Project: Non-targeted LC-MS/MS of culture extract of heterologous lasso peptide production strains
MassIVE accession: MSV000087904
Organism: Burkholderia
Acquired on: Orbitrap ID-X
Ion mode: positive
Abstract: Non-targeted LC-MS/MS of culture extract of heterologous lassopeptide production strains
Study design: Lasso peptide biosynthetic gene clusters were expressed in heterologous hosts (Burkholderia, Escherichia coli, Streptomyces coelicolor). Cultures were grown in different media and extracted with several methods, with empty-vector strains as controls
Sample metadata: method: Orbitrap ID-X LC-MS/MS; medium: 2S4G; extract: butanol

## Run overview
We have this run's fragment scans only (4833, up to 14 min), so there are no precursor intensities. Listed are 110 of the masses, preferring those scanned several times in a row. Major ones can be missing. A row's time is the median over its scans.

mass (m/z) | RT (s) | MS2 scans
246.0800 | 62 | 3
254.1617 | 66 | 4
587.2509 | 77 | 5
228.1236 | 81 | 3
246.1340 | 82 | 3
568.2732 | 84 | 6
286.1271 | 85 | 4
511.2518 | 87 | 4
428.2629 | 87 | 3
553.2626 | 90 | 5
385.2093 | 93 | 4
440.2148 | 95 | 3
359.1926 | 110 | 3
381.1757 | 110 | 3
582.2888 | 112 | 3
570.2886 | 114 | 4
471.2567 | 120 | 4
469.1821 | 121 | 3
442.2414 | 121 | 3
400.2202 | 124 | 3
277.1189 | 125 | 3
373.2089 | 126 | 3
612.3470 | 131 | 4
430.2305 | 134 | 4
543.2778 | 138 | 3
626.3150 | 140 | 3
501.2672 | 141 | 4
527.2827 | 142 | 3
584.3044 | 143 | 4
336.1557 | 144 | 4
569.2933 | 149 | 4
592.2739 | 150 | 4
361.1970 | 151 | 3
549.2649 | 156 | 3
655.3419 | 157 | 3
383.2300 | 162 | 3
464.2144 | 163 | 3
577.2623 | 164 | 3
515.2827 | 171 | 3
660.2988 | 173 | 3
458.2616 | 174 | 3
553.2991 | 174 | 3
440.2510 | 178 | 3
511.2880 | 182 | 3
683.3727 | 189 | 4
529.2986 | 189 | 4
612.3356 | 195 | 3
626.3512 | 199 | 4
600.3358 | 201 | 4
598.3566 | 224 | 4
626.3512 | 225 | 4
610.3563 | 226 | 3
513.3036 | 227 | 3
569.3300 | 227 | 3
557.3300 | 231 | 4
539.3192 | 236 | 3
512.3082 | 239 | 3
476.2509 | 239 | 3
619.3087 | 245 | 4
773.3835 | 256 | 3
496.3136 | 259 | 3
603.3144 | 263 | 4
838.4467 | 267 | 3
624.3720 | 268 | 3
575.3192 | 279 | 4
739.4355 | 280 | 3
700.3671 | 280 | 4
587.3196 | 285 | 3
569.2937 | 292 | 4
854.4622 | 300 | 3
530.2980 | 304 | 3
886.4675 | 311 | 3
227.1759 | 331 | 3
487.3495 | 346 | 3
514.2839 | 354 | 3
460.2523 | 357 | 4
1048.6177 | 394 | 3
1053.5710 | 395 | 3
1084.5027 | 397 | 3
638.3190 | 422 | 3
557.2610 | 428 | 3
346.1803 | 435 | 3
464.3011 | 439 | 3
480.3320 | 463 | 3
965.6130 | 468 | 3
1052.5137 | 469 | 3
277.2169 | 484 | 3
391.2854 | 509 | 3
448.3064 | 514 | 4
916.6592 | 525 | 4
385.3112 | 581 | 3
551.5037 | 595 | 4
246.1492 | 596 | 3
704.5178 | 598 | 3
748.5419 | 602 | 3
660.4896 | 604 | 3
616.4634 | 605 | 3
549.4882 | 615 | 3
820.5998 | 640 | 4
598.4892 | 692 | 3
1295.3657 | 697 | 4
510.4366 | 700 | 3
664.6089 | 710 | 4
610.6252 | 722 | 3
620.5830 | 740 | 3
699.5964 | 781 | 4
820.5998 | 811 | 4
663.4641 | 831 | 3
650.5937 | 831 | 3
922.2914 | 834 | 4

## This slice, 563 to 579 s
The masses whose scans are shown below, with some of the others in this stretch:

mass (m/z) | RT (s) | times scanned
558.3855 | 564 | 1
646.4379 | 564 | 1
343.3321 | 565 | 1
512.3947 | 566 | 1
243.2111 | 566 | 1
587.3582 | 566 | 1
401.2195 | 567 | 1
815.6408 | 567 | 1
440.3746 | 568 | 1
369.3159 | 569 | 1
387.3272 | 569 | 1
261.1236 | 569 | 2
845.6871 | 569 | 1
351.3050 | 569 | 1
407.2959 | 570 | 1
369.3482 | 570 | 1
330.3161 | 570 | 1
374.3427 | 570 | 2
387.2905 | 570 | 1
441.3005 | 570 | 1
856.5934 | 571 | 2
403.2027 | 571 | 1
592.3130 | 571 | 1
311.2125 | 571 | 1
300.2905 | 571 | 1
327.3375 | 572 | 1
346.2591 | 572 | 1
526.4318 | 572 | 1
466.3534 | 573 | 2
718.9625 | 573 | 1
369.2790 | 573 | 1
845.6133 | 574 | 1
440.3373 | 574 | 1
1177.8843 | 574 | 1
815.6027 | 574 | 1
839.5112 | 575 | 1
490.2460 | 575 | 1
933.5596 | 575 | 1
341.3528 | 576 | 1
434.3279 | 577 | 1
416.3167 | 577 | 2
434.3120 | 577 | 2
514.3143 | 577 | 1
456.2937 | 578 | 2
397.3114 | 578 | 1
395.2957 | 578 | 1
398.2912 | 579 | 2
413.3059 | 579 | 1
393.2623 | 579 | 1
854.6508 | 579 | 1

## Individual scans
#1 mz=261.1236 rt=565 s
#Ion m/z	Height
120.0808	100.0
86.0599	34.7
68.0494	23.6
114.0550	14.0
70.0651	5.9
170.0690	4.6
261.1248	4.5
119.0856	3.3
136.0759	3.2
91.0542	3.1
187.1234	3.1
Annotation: Formula C14H16N2O3, ion [M+H]+. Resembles cyclo(Phe-4-Hyp) (O=C1NC(Cc2ccccc2)C(=O)N2CC(O)CC12) but not peak for peak; possibly an isomer. Could also be cyclo(-L-Phe-D-6-Hyp) (O=C1C(Cc2ccccc2)NC(=O)C2(O)CCCN12). Class: Carboxylic acids and derivatives.
Peak assignments:
- 68.0494: C4H6N+ (C10H11NO3 lost)
- 70.0651: C4H8N+ (C10H9NO3 lost)
- 86.0599: C4H8NO+ (C10H9NO2 lost)
- 91.0542: C7H7+ (C7H10N2O3 lost)
- 114.0550: C5H8NO2+ (C9H9NO lost)
- 120.0808: C8H10N+ (C6H7NO3 lost)
- 187.1234: C12H15N2+ (C2H2O3 lost)
- 261.1248: C14H17N2O3+ (precursor)

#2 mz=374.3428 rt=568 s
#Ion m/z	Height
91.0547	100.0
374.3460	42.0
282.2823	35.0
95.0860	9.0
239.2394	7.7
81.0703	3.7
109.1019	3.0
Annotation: Ion C25H44NO+, likely [M]+ of C25H44NO; structure open. Confidence 0.91. Likely class: Benzene and substituted derivatives.
Peak assignments:
- 91.0547: C7H7+
- 95.0860: C7H11+
- 374.3460: C25H44NO+ (precursor)
Ranked candidates for C25H44NO [M]+:
- benzyl-hexadecanoyl-dimethylazanium, CCCCCCCCCCCCCCCC(=O)[N+](C)(C)Cc1ccccc1: 26%
- CCCCCCCCCCC(=O)CCCCC[N+](C)(C)Cc1ccccc1 (in silico): 6%
- not listed: 68%

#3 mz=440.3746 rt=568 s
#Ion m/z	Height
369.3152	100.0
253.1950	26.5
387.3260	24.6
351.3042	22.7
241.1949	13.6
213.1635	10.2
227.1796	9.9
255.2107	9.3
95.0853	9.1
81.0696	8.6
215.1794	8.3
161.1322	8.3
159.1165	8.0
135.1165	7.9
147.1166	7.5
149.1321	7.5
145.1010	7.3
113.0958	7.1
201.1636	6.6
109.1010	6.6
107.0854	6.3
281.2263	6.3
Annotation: Level 3: related to the [M+NH4]+ ion of trihydroxycholestanoic acid, CC(CCCC(C)C1CCC2C3C(O)CC4CC(O)CCC4(C)C3CC(O)C12C)C(=O)O, with -CO (-27.9949 Da). That gives C26H46O4 ([M+NH4]+). The scaffold is a hypothesis.
Peak assignments:
- 81.0696: C6H9+
- 95.0853: C7H11+
- 107.0854: C8H11+
- 109.1010: C8H13+
- 135.1165: C10H15+
- 145.1010: C11H13+
- 147.1166: C11H15+
- 159.1165: C12H15+
- 161.1322: C12H17+
- 201.1636: C15H21+
- 213.1635: C16H21+
- 215.1794: C16H23+
- 227.1796: C17H23+
- 241.1949: C18H25+
- 351.3042: C26H39+
- 369.3152: C26H41O+
- 387.3260: C26H43O2+ (2 H2O + NH3 lost)

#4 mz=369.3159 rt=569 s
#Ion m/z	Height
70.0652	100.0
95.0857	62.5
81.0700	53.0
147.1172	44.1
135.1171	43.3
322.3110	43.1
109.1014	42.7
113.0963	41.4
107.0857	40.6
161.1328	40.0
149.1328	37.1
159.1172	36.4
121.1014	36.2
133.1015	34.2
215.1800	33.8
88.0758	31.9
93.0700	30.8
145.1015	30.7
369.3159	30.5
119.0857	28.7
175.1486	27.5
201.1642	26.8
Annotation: Low-mass fragments fit 161.1328 C12H17+, 159.1172 C12H15+, 149.1328 C11H17+, 147.1172 C11H15+, 145.1015 C11H13+, 135.1171 C10H15+, 133.1015 C10H13+, 121.1014 C9H13+, 119.0857 C9H11+, 113.0963 C7H13O+, 109.1014 C8H13+, 107.0857 C8H11+, 95.0857 C7H11+, 93.0700 C7H9+, 88.0758 C4H10NO+, 81.0700 C6H9+, 70.0652 C4H8N+.

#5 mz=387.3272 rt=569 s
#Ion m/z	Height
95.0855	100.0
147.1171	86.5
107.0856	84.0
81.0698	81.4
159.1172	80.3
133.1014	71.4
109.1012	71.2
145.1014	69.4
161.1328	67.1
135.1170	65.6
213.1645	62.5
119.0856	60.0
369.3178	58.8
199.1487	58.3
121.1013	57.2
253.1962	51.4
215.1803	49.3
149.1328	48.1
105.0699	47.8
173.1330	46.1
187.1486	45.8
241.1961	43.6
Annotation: Appears at about the same time as scan 3, and the two masses fit one molecule, C26H46O4, as [M+NH4]+ there and [M+H-2H2O]+ here. That would make the ion C26H43O2+.
Peak assignments:
- 81.0698: C6H9+
- 95.0855: C7H11+
- 105.0699: C8H9+
- 107.0856: C8H11+
- 109.1012: C8H13+
- 119.0856: C9H11+
- 121.1013: C9H13+
- 133.1014: C10H13+
- 135.1170: C10H15+
- 145.1014: C11H13+
- 147.1171: C11H15+
- 149.1328: C11H17+
- 159.1172: C12H15+
- 161.1328: C12H17+
- 173.1330: C13H17+
- 187.1486: C14H19+
- 199.1487: C15H19+ (C11H24O2 lost)
- 213.1645: C16H21+ (C10H22O2 lost)
- 215.1803: C16H23+ (C10H20O2 lost)
- 241.1961: C18H25+ (C8H18O2 lost)

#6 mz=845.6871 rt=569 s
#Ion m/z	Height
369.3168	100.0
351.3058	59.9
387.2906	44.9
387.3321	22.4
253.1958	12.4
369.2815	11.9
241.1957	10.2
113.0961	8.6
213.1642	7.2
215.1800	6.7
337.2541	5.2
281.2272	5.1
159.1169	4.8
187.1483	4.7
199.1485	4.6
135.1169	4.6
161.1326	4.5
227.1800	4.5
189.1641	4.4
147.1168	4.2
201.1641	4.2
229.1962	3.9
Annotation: Comes out with scan 3, and together they fit one molecule, C26H46O4, as [M+NH4]+ there and [2M+H]+ here. So this ion is probably C52H93O8+.
Peak assignments:
- 113.0961: C7H13O+
- 135.1169: C10H15+
- 147.1168: C11H15+
- 159.1169: C12H15+
- 161.1326: C12H17+
- 187.1483: C14H19+
- 189.1641: C14H21+
- 199.1485: C15H19+
- 201.1641: C15H21+
- 213.1642: C16H21+
- 215.1800: C16H23+
- 227.1800: C17H23+
- 241.1957: C18H25+
- 253.1958: C19H25+
- 281.2272: C21H29+
- 337.2541: C24H33O+
- 351.3058: C26H39+
- 369.3168: C26H41O+
- 387.2906: C25H39O3+

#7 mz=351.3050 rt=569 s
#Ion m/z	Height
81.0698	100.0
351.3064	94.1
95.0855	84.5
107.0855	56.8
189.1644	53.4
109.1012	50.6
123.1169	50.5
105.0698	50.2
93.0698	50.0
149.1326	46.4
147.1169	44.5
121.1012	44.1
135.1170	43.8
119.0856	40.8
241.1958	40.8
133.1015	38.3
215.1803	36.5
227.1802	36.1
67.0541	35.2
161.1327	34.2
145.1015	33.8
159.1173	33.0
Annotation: Low-mass fragments fit 161.1327 C12H17+, 159.1173 C12H15+, 149.1326 C11H17+, 147.1169 C11H15+, 145.1015 C11H13+, 135.1170 C10H15+, 133.1015 C10H13+, 123.1169 C9H15+, 121.1012 C9H13+, 119.0856 C9H11+, 109.1012 C8H13+, 107.0855 C8H11+, 105.0698 C8H9+, 95.0855 C7H11+, 93.0698 C7H9+, 81.0698 C6H9+, 67.0541 C5H7+.

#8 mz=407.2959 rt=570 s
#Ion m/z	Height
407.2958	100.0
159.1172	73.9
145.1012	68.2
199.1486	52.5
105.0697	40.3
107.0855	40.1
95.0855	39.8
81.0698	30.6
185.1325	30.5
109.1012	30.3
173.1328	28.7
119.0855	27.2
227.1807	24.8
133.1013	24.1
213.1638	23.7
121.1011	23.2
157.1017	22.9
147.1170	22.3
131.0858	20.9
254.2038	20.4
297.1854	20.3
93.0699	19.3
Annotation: C28H39O2+ fits the precursor's mass; [M+H]+ of C28H38O2. Structure not assigned.
Peak assignments:
- 81.0698: C6H9+
- 93.0699: C7H9+
- 95.0855: C7H11+
- 105.0697: C8H9+
- 107.0855: C8H11+
- 109.1012: C8H13+
- 119.0855: C9H11+
- 121.1011: C9H13+
- 131.0858: C10H11+
- 133.1013: C10H13+
- 145.1012: C11H13+
- 147.1170: C11H15+
- 157.1017: C12H13+
- 159.1172: C12H15+
- 173.1328: C13H17+
- 185.1325: C14H17+
- 199.1486: C15H19+
- 213.1638: C16H21+ (C12H18O2 lost)
- 254.2038: C19H26+•
- 297.1854: C20H25O2+ (C8H14 lost)
- 407.2958: C28H39O2+ (precursor)

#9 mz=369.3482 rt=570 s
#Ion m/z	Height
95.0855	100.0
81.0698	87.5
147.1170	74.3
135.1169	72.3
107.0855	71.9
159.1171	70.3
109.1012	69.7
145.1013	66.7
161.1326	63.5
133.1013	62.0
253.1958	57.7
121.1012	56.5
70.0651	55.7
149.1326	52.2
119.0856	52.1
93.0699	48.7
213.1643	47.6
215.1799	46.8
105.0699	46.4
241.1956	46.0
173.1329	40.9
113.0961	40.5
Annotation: Ion C22H45N2O2+, likely [M+H]+ of C22H44N2O2; structure open. This scan alone may not settle the call. Confidence 0.76.
Peak assignments:
- 70.0651: C4H8N+
- 81.0698: C6H9+
- 93.0699: C7H9+
- 95.0855: C7H11+
- 105.0699: C8H9+
- 107.0855: C8H11+
- 109.1012: C8H13+
- 113.0961: C7H13O+
- 119.0856: C9H11+
- 121.1012: C9H13+
- 133.1013: C10H13+
- 135.1169: C10H15+
- 145.1013: C11H13+
- 147.1170: C11H15+
- 149.1326: C11H17+
- 159.1171: C12H15+
- 161.1326: C12H17+
- 173.1329: C13H17+

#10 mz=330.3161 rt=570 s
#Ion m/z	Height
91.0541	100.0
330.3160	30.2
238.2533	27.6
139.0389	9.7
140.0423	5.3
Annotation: Composition C23H40N+; not identified further. Confidence 1.00.
Peak assignments:
- 91.0541: C7H7+
- 238.2533: C16H32N+ (C7H8 lost)
- 330.3160: C23H40N+ (precursor)

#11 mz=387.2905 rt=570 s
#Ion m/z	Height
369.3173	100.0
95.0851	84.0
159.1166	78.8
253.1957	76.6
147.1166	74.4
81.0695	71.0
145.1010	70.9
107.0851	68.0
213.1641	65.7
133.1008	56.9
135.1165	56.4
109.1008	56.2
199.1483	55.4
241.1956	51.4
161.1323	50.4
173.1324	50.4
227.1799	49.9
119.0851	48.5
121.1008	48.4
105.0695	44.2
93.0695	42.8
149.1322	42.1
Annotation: Composition C25H39O3+; not identified further. Confidence 0.96. Likely class: Steroids and steroid derivatives.
Peak assignments:
- 81.0695: C6H9+
- 93.0695: C7H9+
- 95.0851: C7H11+
- 105.0695: C8H9+
- 107.0851: C8H11+
- 109.1008: C8H13+
- 119.0851: C9H11+
- 121.1008: C9H13+
- 133.1008: C10H13+
- 135.1165: C10H15+
- 145.1010: C11H13+
- 147.1166: C11H15+
- 149.1322: C11H17+
- 159.1166: C12H15+
- 161.1323: C12H17+
- 173.1324: C13H17+
- 199.1483: C15H19+ (C10H20O3 lost)
- 213.1641: C16H21+ (C9H18O3 lost)
- 227.1799: C17H23+ (C8H16O3 lost)
- 241.1956: C18H25+ (C7H14O3 lost)
- 253.1957: C19H25+ (C6H14O3 lost)

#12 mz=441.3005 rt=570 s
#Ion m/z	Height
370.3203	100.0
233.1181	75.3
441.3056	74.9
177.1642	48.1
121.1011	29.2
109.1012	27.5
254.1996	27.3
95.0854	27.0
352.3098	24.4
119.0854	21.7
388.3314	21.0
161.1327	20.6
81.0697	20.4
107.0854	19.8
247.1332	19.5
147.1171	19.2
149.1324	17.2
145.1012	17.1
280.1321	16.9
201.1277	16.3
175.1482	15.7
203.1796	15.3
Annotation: Low-mass fragments fit 161.1327 C12H17+, 149.1324 C11H17+, 147.1171 C11H15+, 145.1012 C11H13+, 121.1011 C9H13+, 119.0854 C9H11+, 109.1012 C8H13+, 107.0854 C8H11+, 95.0854 C7H11+, 81.0697 C6H9+.

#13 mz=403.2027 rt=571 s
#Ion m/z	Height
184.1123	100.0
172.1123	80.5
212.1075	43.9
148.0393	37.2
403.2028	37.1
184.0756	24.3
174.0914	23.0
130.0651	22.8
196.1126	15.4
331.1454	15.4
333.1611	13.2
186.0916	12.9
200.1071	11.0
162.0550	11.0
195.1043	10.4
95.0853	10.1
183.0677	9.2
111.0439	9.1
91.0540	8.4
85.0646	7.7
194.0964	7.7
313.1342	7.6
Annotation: Formula candidates: C25H27N2O3+, score 0.52. Top candidate: [M+H]+ of C25H26N2O3. If C25H27N2O3+: fragments: 333.1611 C21H21N2O2+, 331.1454 C21H19N2O2+, 313.1342 C21H17N2O+, 212.1075 C14H14NO+, 200.1071 C13H14NO+, 196.1126 C14H14N+, 194.0964 C14H12N+, 186.0916 C12H12NO+, 184.1123 C13H14N+, 184.0756 C12H10NO+, 174.0914 C11H12NO+, 172.1123 C12H14N+, 162.0550 C9H8NO2+, 148.0393 C8H6NO2+, 130.0651 C9H8N+, 111.0439 C6H7O2+, 95.0853 C7H11+, 91.0540 C7H7+, 85.0646 C5H9O+.

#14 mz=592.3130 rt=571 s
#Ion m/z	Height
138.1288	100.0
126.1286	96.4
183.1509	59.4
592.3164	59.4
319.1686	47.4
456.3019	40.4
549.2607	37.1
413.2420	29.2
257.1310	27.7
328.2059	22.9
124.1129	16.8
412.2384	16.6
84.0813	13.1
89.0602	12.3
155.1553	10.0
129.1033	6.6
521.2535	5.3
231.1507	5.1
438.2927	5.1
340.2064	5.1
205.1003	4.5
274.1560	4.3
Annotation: Low-mass fragments fit 89.0602 C4H9O2+, 84.0813 C5H10N+.

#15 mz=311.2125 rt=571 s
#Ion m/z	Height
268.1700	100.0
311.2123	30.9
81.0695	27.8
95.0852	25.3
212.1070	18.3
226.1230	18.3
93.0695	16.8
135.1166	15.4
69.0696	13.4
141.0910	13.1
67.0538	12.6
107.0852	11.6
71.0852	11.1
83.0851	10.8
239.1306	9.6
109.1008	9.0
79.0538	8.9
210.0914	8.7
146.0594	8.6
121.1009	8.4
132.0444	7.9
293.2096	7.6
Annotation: Formula candidates: C20H27N2O+, score 0.70. Top candidate: [M+H]+ of C20H26N2O. If C20H27N2O+: assigned ions: 268.1700 C18H22NO+, 226.1230 C15H16NO+, 212.1070 C14H14NO+, 210.0914 C14H12NO+, 146.0594 C9H8NO+, 135.1166 C10H15+, 132.0444 C8H6NO+, 121.1009 C9H13+, 109.1008 C8H13+, 107.0852 C8H11+, 95.0852 C7H11+, 93.0695 C7H9+, 83.0851 C6H11+, 81.0695 C6H9+, 79.0538 C6H7+, 71.0852 C5H11+, 69.0696 C5H9+, 67.0538 C5H7+.

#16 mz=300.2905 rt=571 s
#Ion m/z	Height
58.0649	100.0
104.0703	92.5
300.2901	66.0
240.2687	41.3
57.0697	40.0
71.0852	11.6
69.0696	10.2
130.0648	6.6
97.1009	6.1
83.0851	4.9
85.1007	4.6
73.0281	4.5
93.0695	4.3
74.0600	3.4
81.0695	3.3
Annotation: Composition C18H38NO2+; not identified further. Confidence 1.00.
Peak assignments:
- 57.0697: C4H9+
- 58.0649: C3H8N+
- 69.0696: C5H9+
- 71.0852: C5H11+
- 73.0281: C3H5O2+
- 83.0851: C6H11+
- 85.1007: C6H13+
- 93.0695: C7H9+
- 97.1009: C7H13+
- 104.0703: C4H10NO2+ (C14H28 lost)
- 240.2687: C16H34N+ (C2H4O2 lost)
- 300.2901: C18H38NO2+ (precursor)
Ranked candidates:
- laurcetium, CCCCCCCCCCCC[N+](C)(C)CC(=O)OCC as [M]+: 6%
- carboxymethyl-dimethyl-tetradecylazanium, CCCCCCCCCCCCCC[N+](C)(C)CC(=O)O as [M+H]+: 4%
- not listed: 90%

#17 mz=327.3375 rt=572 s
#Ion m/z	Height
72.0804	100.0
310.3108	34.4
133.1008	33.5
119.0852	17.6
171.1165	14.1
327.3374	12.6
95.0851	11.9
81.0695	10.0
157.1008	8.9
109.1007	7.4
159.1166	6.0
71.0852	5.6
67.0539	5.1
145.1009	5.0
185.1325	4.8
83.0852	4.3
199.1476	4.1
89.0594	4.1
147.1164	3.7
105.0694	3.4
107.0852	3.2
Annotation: Ion C20H43N2O+, likely [M+H]+ of C20H42N2O; structure open. Confidence 0.99. Likely class: Fatty Acyls.
Peak assignments:
- 67.0539: C5H7+
- 71.0852: C5H11+
- 72.0804: C4H10N+
- 81.0695: C6H9+
- 83.0852: C6H11+
- 95.0851: C7H11+
- 109.1007: C8H13+
- 119.0852: C9H11+
- 133.1008: C10H13+
- 310.3108: C20H40NO+ (NH3 lost)
- 327.3374: C20H43N2O+ (precursor)
Ranked candidates for C20H42N2O [M+H]+:
- palmitoylputrescine, CCCCCCCCCCCCCCCC(=O)NCCCCN: 13%
- not listed: 87%

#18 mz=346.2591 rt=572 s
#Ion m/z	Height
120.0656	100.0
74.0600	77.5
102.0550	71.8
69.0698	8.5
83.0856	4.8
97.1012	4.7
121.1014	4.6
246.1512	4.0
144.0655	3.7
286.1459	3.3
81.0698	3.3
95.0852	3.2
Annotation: Ion C18H36NO5+, likely [M+H]+ of C18H35NO5; structure open. Confidence 0.91. Likely class: Carboxylic acids and derivatives.
Peak assignments:
- 69.0698: C5H9+
- 74.0600: C3H8NO+
- 83.0856: C6H11+
- 97.1012: C7H13+
- 102.0550: C4H8NO2+
- 120.0656: C4H10NO3+
- 121.1014: C9H13+

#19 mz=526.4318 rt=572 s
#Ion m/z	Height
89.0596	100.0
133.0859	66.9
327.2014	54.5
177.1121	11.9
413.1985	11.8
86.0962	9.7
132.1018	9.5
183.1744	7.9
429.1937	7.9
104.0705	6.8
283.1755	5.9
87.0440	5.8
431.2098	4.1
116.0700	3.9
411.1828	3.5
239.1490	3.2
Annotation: Ion C27H60NO8+, likely [M+NH4]+ of C27H56O8; structure open. Confidence 0.96. Likely class: Organooxygen compounds.
Peak assignments:
- 87.0440: C4H7O2+
- 183.1744: C12H23O+
- 283.1755: C12H27O7+
- 327.2014: C14H31O8+ (C13H29N lost)
Ranked candidates for C27H56O8 [M+NH4]+:
- CCCCCCCCCCCCCOCCOCCOCCOCCOCCOCCOCCO: 19%
- CCCCCCCCCCCC(C)OCCOCCOCCOCCOCCOCCOCCO (in silico): 10%
- not listed: 71%

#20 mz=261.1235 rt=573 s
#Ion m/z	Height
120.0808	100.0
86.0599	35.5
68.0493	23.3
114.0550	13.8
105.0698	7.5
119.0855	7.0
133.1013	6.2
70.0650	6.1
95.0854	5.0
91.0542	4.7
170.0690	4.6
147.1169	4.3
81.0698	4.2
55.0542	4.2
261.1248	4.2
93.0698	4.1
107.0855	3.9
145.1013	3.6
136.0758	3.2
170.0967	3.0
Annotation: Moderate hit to cyclo(Phe-4-Hyp), C1(=O)NC(Cc2ccccc2)C(=O)N2CC(O)CC12; C14H16N2O3 as [M+H]+. The formula is firmer than the structure. The isomer cyclo(-L-Phe-D-6-Hyp) (O=C1C(Cc2ccccc2)NC(=O)C2(O)CCCN12) fits about as well. Class: Organic acids and derivatives / Carboxylic acids and derivatives.
Peak assignments:
- 68.0493: C4H6N+ (C10H11NO3 lost)
- 70.0650: C4H8N+ (C10H9NO3 lost)
- 86.0599: C4H8NO+ (C10H9NO2 lost)
- 91.0542: C7H7+ (C7H10N2O3 lost)
- 93.0698: C7H9+ (C7H8N2O3 lost)
- 105.0698: C8H9+ (C6H8N2O3 lost)
- 114.0550: C5H8NO2+ (C9H9NO lost)
- 120.0808: C8H10N+ (C6H7NO3 lost)
- 261.1248: C14H17N2O3+ (precursor)

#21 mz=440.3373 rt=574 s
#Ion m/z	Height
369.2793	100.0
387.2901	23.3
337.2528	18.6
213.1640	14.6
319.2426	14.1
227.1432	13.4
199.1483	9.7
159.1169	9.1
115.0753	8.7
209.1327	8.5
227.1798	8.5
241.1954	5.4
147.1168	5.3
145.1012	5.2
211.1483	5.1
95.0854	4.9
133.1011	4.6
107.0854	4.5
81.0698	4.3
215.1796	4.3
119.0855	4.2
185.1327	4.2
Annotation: C25H42O5, [M+NH4]+: Cholic Acid, Methyl Ester or an isomer (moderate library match). COC(=O)CCC(C)C1CCC2C3C(O)CC4CC(O)CCC4(C)C3CC(O)C12C. Belongs to Lipids and lipid-like molecules / Steroids and steroid derivatives.
Peak assignments:
- 115.0753: C6H11O2+
- 159.1169: C12H15+
- 199.1483: C15H19+
- 209.1327: C16H17+
- 213.1640: C16H21+
- 241.1954: C18H25+
- 337.2528: C24H33O+
- 369.2793: C25H37O2+
- 387.2901: C25H39O3+ (2 H2O + NH3 lost)

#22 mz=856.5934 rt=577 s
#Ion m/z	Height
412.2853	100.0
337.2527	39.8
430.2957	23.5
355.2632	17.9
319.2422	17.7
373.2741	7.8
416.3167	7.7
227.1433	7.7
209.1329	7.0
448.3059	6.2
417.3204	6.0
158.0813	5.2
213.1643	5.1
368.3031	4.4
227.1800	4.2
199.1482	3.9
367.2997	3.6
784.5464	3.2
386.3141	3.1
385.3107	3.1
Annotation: Tentatively CC(CCC(=O)OC1CCC2(C)C(C1)CC(O)C1C2CC(O)C2(C)C(C(C)CCC(=O)NCC(=O)O)CCC12)C1CCC2C3C(O)CC4CC(O)CCC4(C)C3CC(O)C12C or a related isomer (C50H81NO10, [M+H]+). Confidence 0.52. Likely class: Steroids and steroid derivatives.
Peak assignments:
- 158.0813: C7H12NO3+
- 209.1329: C16H17+
- 213.1643: C16H21+
- 227.1433: C16H19O+
- 227.1800: C17H23+
- 319.2422: C24H31+
- 337.2527: C24H33O+
- 355.2632: C24H35O2+
- 373.2741: C24H37O3+
- 412.2853: C26H38NO3+
- 416.3167: C26H42NO3+
- 417.3204: C23H45O6+
- 430.2957: C26H40NO4+
- 448.3059: C26H42NO5+
Ranked candidates for C50H81NO10 [M+H]+:
- CC(CCC(=O)OC1CCC2(C)C(C1)CC(O)C1C2CC(O)C2(C)C(C(C)CCC(=O)NCC(=O)O)CCC12)C1CCC2C3C(O)CC4CC(O)CCC4(C)C3CC(O)C12C: 32%
- CC(CCC(=O)NCC(=O)OC1CCC2(C)C(C1)CC(O)C1C2CC(O)C2(C)C(C(C)CCC(=O)O)CCC12)C1CCC2C3C(O)CC4CC(O)CCC4(C)C3CC(O)C12C: 25%
- not listed: 43%

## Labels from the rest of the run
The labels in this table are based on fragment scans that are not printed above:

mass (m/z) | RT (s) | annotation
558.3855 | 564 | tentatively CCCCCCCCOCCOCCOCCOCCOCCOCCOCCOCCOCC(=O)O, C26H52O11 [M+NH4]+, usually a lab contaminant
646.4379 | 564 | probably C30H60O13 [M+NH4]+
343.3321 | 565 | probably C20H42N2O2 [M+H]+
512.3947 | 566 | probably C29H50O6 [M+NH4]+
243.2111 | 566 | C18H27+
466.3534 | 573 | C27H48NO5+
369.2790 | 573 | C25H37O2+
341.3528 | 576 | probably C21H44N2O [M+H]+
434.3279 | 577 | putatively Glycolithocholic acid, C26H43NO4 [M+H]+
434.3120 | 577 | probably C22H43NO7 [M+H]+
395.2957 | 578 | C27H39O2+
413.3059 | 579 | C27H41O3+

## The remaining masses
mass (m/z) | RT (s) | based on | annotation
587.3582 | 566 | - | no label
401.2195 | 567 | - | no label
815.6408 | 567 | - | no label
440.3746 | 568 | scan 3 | probably C26H46O4 [M+NH4]+
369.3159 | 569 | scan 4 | no label
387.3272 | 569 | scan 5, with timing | probably [M+H-2H2O]+ of the molecule that gives 440.3746 (C26H46O4)
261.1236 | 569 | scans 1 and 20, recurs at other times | tentatively cyclo(Phe-4-Hyp) or an isomer, C14H16N2O3 [M+H]+ (perhaps background, or a peak's tail)
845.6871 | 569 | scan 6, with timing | probably [2M+H]+ of the molecule that gives 440.3746 (C26H46O4)
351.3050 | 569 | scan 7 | no label
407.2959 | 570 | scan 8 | probably C28H38O2 [M+H]+
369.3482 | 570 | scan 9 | probably C22H44N2O2 [M+H]+
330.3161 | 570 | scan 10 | C23H40N+
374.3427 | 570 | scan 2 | probably C25H44NO [M]+
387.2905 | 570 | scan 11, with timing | probably [M+H-2H2O]+ of the molecule that gives 440.3373 (tentatively Cholic Acid, Methyl Ester or an isomer)
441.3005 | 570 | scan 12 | no label
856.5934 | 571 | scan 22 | tentatively CC(CCC(=O)OC1CCC2(C)C(C1)CC(O)C1C2CC(O)C2(C)C(C(C)CCC(=O)NCC(=O)O)CCC12)C1CCC2C3C(O)CC4CC(O)CCC4(C)C3CC(O)C12C or an isomer, C50H81NO10 [M+H]+
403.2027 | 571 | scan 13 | no label
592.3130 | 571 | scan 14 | no label
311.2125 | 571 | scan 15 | no label
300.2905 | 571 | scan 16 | C18H38NO2+
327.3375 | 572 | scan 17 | probably C20H42N2O [M+H]+
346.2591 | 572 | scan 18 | probably C18H35NO5 [M+H]+
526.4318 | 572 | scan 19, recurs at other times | probably C27H56O8 [M+NH4]+ (perhaps background, or a peak's tail)
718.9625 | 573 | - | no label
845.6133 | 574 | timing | probably [2M+H]+ of the molecule that gives 440.3373 (tentatively Cholic Acid, Methyl Ester or an isomer)
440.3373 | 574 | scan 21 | tentatively Cholic Acid, Methyl Ester or an isomer, C25H42O5 [M+NH4]+
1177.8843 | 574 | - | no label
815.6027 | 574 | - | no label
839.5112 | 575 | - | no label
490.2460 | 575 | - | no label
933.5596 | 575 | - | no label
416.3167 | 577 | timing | probably [M+H-H2O]+ of the molecule that gives 434.3279 (putatively Glycolithocholic acid)
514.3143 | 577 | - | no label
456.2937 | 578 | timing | probably [M+Na]+ of the molecule that gives 434.3120 (C22H43NO7)
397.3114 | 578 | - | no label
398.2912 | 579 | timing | probably [M+H-2H2O]+ of the molecule that gives 434.3120 (C22H43NO7)
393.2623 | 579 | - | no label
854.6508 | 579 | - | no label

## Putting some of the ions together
- At 568 s, 3 masses probably come from one molecule, C26H46O4: 440.3746 [M+NH4]+, 387.3272 [M+H-2H2O]+ and 845.6871 [2M+H]+.
- At 574 s, 3 masses probably come from one molecule, tentatively Cholic Acid, Methyl Ester or an isomer (C25H42O5): 440.3373 [M+NH4]+, 387.2905 [M+H-2H2O]+ and 845.6133 [2M+H]+.
- At 577 s, 2 masses probably come from one molecule, putatively Glycolithocholic acid (C26H43NO4): 434.3279 [M+H]+ and 416.3167 [M+H-H2O]+.
- At 577 s, 3 masses probably come from one molecule, C22H43NO7: 434.3120 [M+H]+, 456.2937 [M+Na]+ and 398.2912 [M+H-2H2O]+.